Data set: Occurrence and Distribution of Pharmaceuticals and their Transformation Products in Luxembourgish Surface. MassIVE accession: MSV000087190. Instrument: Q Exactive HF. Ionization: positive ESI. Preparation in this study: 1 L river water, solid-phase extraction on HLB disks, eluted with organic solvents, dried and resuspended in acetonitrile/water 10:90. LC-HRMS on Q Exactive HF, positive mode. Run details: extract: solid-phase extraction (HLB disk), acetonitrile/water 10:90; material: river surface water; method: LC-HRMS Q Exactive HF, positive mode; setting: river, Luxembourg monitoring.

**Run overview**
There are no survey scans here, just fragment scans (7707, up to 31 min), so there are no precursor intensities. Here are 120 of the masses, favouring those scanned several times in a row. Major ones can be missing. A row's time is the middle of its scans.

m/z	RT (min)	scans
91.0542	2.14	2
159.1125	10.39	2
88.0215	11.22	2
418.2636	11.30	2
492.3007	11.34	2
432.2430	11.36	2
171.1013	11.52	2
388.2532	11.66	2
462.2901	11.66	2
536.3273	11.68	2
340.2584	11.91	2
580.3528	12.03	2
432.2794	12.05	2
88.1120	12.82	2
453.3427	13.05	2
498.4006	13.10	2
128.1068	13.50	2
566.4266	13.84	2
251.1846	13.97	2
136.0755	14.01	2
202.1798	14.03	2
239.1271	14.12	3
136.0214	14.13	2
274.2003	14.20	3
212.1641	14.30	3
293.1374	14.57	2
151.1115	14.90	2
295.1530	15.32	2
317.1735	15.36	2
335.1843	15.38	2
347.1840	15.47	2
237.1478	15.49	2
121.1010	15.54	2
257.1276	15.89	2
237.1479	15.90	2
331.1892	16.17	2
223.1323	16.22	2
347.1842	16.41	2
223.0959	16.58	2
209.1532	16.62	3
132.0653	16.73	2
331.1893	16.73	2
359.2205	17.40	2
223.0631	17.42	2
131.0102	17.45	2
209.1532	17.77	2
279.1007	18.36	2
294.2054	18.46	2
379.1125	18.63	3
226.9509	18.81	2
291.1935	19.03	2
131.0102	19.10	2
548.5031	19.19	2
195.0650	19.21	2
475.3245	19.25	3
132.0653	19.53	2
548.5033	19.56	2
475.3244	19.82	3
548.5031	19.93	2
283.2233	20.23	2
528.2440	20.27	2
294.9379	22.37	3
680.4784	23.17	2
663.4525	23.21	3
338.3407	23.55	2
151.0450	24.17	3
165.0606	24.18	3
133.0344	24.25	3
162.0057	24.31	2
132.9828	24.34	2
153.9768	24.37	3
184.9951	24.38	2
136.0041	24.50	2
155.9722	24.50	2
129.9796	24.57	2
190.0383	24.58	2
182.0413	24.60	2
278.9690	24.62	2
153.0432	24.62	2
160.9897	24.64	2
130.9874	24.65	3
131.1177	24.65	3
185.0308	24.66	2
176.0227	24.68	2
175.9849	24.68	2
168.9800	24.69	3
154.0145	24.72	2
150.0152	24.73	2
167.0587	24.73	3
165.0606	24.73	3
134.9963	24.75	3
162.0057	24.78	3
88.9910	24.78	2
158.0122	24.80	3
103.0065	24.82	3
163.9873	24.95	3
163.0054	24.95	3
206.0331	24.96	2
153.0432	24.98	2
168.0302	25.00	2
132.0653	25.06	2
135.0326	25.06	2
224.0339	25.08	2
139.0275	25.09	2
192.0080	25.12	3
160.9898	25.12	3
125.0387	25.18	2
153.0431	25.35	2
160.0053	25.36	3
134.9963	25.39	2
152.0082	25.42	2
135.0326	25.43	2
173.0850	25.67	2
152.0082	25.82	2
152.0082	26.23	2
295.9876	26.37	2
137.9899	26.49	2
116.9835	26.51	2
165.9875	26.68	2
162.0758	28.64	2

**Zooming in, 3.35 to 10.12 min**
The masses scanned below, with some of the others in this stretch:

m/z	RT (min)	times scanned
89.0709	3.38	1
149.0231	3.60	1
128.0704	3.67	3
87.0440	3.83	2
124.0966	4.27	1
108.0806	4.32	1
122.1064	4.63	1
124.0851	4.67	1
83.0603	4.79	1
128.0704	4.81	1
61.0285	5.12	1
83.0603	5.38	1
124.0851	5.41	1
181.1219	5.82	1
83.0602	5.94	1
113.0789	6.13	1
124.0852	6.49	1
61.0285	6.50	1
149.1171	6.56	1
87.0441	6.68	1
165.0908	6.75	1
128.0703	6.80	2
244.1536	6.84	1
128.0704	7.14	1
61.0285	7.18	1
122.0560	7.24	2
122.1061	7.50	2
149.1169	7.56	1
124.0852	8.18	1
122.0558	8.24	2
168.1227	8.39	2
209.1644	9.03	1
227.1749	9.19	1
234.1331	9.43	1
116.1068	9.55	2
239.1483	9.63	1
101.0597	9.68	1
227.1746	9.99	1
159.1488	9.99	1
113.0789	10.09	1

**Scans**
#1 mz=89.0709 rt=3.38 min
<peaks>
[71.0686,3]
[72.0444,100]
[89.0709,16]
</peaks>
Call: C3H9N2O+; most likely C3H8N2O as [M+H]+. No structure assigned.
Fragment ions: 89.0709 = C3H9N2O+ (precursor) | 72.0444 = C3H6NO+ loss of NH3
Ranked candidates for C3H8N2O [M+H]+: 1,1-Dimethylurea, CN(C)C(N)=O (10%) | beta-alaninamide, NCCC(N)=O (10%) | Propionohydrazide, CCC(=O)NN (4%) | other (76%)

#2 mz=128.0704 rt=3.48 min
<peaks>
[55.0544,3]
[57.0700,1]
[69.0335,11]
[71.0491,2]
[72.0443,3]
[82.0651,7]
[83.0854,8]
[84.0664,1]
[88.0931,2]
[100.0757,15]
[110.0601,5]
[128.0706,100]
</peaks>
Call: C6H10NO2+; most likely C6H9NO2 as [M+H]+. No structure assigned.
Fragment ions: 128.0706 = C6H10NO2+ (precursor) | 110.0601 = C6H8NO+ loss of H2O | 100.0757 = C5H10NO+ loss of CO | 82.0651 = C5H8N+ loss of CH2O2 | 72.0443 = C3H6NO+ loss of C3H4O | 71.0491 = C4H7O+ loss of C2H3NO | 69.0335 = C4H5O+ loss of C2H5NO | 57.0700 = C4H9+ loss of C2HNO2 | 55.0544 = C4H7+ loss of C2H3NO2

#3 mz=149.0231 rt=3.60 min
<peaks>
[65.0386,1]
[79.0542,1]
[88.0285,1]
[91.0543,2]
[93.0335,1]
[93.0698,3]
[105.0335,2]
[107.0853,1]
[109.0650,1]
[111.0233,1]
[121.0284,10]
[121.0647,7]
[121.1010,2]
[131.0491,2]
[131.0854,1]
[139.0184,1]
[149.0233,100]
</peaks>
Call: Ion formula probably C8H5O3+. The call may need more than this one scan.

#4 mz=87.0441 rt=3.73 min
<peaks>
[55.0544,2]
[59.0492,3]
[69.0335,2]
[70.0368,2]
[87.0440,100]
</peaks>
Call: C4H7O2+; most likely C4H6O2 as [M+H]+. No structure assigned.
Fragment ions: 87.0440 = C4H7O2+ (precursor) | 69.0335 = C4H5O+ loss of H2O | 59.0492 = C3H7O+ loss of CO

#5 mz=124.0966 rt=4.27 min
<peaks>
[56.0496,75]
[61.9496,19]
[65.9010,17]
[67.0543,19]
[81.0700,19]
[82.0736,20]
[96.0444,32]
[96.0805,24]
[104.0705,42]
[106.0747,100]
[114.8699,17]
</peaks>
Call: No annotation.

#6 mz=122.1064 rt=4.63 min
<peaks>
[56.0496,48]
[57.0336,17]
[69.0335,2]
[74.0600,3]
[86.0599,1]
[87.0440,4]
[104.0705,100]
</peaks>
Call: Not annotated.

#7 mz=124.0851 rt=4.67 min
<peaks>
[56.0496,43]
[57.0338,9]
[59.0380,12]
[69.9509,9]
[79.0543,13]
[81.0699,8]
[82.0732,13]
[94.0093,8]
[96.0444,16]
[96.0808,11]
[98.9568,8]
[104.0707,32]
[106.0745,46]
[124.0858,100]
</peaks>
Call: Losses from the precursor: H2O to 106.0745. Small ions: 96.0808 C6H10N+, 81.0699 C6H9+, 79.0543 C6H7+, 56.0496 C3H6N+.

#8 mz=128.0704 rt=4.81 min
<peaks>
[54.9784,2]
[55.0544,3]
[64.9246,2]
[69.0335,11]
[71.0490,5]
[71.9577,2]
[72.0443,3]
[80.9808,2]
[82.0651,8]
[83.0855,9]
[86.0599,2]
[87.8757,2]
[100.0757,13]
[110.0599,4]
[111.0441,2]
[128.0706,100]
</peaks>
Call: C6H10NO2+; most likely C6H9NO2 as [M+H]+. No structure assigned.
Fragment ions: 128.0706 = C6H10NO2+ (precursor) | 111.0441 = C6H7O2+ loss of NH3 | 110.0599 = C6H8NO+ loss of H2O | 100.0757 = C5H10NO+ loss of CO | 86.0599 = C4H8NO+ loss of C2H2O | 82.0651 = C5H8N+ loss of CH2O2 | 72.0443 = C3H6NO+ loss of C3H4O | 71.0490 = C4H7O+ loss of C2H3NO | 69.0335 = C4H5O+ loss of C2H5NO | 55.0544 = C4H7+ loss of C2H3NO2

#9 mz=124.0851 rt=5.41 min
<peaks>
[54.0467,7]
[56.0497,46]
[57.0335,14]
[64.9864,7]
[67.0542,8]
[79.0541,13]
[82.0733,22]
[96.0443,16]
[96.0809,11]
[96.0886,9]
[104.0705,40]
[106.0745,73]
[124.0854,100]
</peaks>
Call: Losses from the precursor: H2O to 106.0745. Small ions: 96.0809 C6H10N+, 79.0541 C6H7+, 67.0542 C5H7+, 56.0497 C3H6N+.

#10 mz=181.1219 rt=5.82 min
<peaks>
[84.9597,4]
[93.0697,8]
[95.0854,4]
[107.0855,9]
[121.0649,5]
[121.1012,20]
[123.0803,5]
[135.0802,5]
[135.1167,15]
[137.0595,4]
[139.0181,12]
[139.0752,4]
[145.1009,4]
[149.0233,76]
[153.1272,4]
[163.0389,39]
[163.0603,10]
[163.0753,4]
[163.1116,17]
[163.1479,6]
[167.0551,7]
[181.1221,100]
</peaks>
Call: The ion is C11H17O2+.

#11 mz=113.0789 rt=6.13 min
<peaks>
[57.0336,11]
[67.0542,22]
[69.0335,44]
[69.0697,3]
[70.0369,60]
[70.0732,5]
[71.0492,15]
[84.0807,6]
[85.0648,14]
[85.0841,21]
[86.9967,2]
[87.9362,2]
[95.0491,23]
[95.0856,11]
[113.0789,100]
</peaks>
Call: C6H10NO+; most likely C6H11NO2 as [M+H-H2O]+. No structure assigned. Class: Pyrrolidines. What was isolated is the M+1 isotope of that ion.

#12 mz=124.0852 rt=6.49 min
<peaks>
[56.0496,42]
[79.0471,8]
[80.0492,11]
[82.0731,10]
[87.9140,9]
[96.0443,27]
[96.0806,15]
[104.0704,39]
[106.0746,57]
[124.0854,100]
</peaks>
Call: Losses from the precursor: H2O to 106.0746. Small ions: 96.0806 C6H10N+, 80.0492 C5H6N+, 56.0496 C3H6N+.

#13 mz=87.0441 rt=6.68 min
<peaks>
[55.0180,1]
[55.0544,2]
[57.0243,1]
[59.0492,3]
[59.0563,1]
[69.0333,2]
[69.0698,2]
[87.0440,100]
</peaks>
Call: The ion is C4H7O2+.

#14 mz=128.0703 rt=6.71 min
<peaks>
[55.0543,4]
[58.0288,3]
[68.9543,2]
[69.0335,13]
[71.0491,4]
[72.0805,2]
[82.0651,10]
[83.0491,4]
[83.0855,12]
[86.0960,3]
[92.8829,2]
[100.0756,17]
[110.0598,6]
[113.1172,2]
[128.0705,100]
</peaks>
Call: C6H10NO2+; most likely C6H9NO2 as [M+H]+. No structure assigned.
Fragment ions: 128.0705 = C6H10NO2+ (precursor) | 110.0598 = C6H8NO+ loss of H2O | 100.0756 = C5H10NO+ loss of CO | 83.0491 = C5H7O+ loss of CH3NO | 82.0651 = C5H8N+ loss of CH2O2 | 72.0805 = C4H10N+ loss of C2O2 | 71.0491 = C4H7O+ loss of C2H3NO | 69.0335 = C4H5O+ loss of C2H5NO | 58.0288 = C2H4NO+ loss of C4H6O | 55.0543 = C4H7+ loss of C2H3NO2

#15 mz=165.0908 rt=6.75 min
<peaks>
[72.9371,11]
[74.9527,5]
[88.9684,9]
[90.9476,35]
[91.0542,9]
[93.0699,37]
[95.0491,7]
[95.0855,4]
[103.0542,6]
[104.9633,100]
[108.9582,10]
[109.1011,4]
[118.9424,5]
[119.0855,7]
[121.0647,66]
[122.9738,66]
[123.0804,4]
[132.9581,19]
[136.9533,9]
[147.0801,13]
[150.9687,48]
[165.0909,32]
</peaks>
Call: Ion formula probably C10H13O2+. May be an in-source fragment. Much of the strong signal is not assigned to this ion.

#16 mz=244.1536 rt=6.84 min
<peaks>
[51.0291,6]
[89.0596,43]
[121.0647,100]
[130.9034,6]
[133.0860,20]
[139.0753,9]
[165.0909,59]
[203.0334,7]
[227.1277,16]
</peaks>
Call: Tentatively 2-[2-(2-phenoxyethoxy)ethoxy]ethanol, OCCOCCOCCOc1ccccc1 or a related isomer (C12H18O4, [M+NH4]+). Class: Phenol ethers.
Fragment ions: 227.1277 = C12H19O4+ loss of NH3 | 165.0909 = C10H13O2+ | 139.0753 = C8H11O2+ loss of C4H11NO2 | 133.0860 = C6H13O3+ loss of C6H9NO | 121.0647 = C8H9O+ | 89.0596 = C4H9O2+ loss of C8H13NO2
Ranked candidates for C12H18O4 [M+NH4]+: 2-[2-(2-phenoxyethoxy)ethoxy]ethanol, OCCOCCOCCOc1ccccc1 (43%) | other (57%)

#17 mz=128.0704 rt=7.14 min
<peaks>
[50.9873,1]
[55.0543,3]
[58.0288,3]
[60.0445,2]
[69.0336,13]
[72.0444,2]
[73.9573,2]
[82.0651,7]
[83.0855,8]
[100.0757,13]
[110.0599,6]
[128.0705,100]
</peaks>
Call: C6H10NO2+; most likely C6H9NO2 as [M+H]+. No structure assigned.
Fragment ions: 128.0705 = C6H10NO2+ (precursor) | 110.0599 = C6H8NO+ loss of H2O | 100.0757 = C5H10NO+ loss of CO | 82.0651 = C5H8N+ loss of CH2O2 | 72.0444 = C3H6NO+ loss of C3H4O | 69.0336 = C4H5O+ loss of C2H5NO | 60.0445 = C2H6NO+ loss of C4H4O | 58.0288 = C2H4NO+ loss of C4H6O | 55.0543 = C4H7+ loss of C2H3NO2

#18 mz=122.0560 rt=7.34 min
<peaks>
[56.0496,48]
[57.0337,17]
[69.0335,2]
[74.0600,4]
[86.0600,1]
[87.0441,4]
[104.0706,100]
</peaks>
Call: Small ions: 57.0337 C3H5O+, 56.0496 C3H6N+.

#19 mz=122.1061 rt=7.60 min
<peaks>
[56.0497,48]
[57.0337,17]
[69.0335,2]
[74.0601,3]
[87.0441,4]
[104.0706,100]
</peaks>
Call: Unknown.

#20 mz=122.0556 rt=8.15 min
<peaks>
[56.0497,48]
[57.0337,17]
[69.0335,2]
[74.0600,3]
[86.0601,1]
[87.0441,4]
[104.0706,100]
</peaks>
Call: Small ions: 56.0497 C3H6N+.

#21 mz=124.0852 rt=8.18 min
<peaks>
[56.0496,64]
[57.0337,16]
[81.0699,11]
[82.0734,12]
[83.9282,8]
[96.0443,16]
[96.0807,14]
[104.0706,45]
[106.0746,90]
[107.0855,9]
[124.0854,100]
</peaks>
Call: Losses from the precursor: H2O to 106.0746. Small ions: 96.0807 C6H10N+, 81.0699 C6H9+, 56.0496 C3H6N+.

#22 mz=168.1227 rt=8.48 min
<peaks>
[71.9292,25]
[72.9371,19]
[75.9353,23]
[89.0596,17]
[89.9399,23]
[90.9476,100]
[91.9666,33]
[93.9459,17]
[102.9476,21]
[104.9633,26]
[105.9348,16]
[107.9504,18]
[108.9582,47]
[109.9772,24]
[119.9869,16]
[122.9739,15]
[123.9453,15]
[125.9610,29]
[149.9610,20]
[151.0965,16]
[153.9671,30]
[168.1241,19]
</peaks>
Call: Likely inorganic or metal-containing ion.

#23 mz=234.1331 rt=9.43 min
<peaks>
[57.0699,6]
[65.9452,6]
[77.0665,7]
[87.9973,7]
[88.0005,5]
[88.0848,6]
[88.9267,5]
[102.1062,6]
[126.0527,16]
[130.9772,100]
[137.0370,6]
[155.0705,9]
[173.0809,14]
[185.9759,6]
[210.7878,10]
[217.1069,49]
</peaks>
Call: Ion formula probably C10H20NO5+. Another ion of the same compound would help confirm this.

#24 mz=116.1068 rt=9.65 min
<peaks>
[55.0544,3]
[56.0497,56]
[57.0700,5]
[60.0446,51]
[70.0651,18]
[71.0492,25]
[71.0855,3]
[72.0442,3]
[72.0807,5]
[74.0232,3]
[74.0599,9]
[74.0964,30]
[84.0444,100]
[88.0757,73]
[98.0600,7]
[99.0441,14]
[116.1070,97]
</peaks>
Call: The ion is C6H14NO+.
Fragment ions: 116.1070 = C6H14NO+ (precursor) | 88.0757 = C4H10NO+ loss of C2H4 | 74.0964 = C4H12N+ loss of C2H2O | 74.0599 = C3H8NO+ loss of C3H6 | 72.0807 = C4H10N+ loss of C2H4O | 71.0492 = C4H7O+ loss of C2H7N | 70.0651 = C4H8N+ loss of C2H6O | 60.0446 = C2H6NO+ loss of C4H8 | 57.0700 = C4H9+ loss of C2H5NO | 56.0497 = C3H6N+ loss of C3H8O

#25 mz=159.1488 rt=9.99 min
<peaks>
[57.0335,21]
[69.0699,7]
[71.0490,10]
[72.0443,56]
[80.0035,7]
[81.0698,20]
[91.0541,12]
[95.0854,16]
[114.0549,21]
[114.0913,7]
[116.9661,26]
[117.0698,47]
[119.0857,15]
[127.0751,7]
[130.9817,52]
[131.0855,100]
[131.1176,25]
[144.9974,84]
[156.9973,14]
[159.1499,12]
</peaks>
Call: Ion formula probably C8H19N2O+.

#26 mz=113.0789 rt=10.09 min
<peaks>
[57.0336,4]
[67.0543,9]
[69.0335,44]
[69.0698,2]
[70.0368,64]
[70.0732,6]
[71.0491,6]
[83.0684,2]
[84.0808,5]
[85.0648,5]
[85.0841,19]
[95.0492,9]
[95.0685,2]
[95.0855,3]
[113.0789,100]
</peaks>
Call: The ion is C6H10NO+. What was isolated is the M+1 isotope of that ion.

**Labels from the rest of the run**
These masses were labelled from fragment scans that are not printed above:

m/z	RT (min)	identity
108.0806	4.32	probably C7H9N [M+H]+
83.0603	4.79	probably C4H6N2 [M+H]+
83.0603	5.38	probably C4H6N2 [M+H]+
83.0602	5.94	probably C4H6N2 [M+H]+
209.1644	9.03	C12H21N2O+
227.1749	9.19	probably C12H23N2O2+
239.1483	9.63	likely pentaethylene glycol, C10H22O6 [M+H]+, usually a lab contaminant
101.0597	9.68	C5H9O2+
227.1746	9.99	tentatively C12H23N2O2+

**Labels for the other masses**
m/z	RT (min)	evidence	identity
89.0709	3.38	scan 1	probably C3H8N2O [M+H]+
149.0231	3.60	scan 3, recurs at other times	tentatively C8H5O3+ (perhaps background, or a peak's tail)
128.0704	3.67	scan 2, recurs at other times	probably C6H9NO2 [M+H]+ (perhaps background, or a peak's tail)
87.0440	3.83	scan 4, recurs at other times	probably C4H6O2 [M+H]+ (perhaps background, or a peak's tail)
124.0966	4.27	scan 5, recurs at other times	unlabelled (perhaps background, or a peak's tail)
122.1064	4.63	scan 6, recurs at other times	unlabelled (perhaps background, or a peak's tail)
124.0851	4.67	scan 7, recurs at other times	unlabelled (perhaps background, or a peak's tail)
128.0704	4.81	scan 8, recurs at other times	probably C6H9NO2 [M+H]+ (perhaps background, or a peak's tail)
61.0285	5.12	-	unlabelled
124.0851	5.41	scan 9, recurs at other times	unlabelled (perhaps background, or a peak's tail)
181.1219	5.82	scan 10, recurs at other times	probably C11H17O2+ (perhaps background, or a peak's tail)
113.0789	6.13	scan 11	perhaps an isotope peak of C6H10NO+
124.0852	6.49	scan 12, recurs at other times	unlabelled (perhaps background, or a peak's tail)
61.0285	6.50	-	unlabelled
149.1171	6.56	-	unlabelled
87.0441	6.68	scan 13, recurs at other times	probably C4H7O2+ (perhaps background, or a peak's tail)
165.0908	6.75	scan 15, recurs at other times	tentatively C10H13O2+ (the spectrum may be mixed) (perhaps background, or a peak's tail)
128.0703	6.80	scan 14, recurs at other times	probably C6H9NO2 [M+H]+ (perhaps background, or a peak's tail)
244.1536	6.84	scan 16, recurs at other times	tentatively 2-[2-(2-phenoxyethoxy)ethoxy]ethanol or an isomer, C12H18O4 [M+NH4]+, usually a lab contaminant (perhaps background, or a peak's tail)
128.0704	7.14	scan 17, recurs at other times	probably C6H9NO2 [M+H]+ (perhaps background, or a peak's tail)
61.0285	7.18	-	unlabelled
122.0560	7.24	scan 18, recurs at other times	unlabelled (perhaps background, or a peak's tail)
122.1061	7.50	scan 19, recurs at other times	unlabelled (perhaps background, or a peak's tail)
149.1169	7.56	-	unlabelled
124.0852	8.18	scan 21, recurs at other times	unlabelled (perhaps background, or a peak's tail)
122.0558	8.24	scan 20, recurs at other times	unlabelled (perhaps background, or a peak's tail)
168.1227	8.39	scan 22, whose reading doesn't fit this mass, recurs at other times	unlabelled (perhaps background, or a peak's tail)
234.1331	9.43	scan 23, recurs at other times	tentatively C10H20NO5+ (perhaps background, or a peak's tail)
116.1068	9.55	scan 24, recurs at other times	C6H14NO+ (perhaps background, or a peak's tail)
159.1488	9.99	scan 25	tentatively C8H19N2O+
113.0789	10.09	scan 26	perhaps an isotope peak of C6H10NO+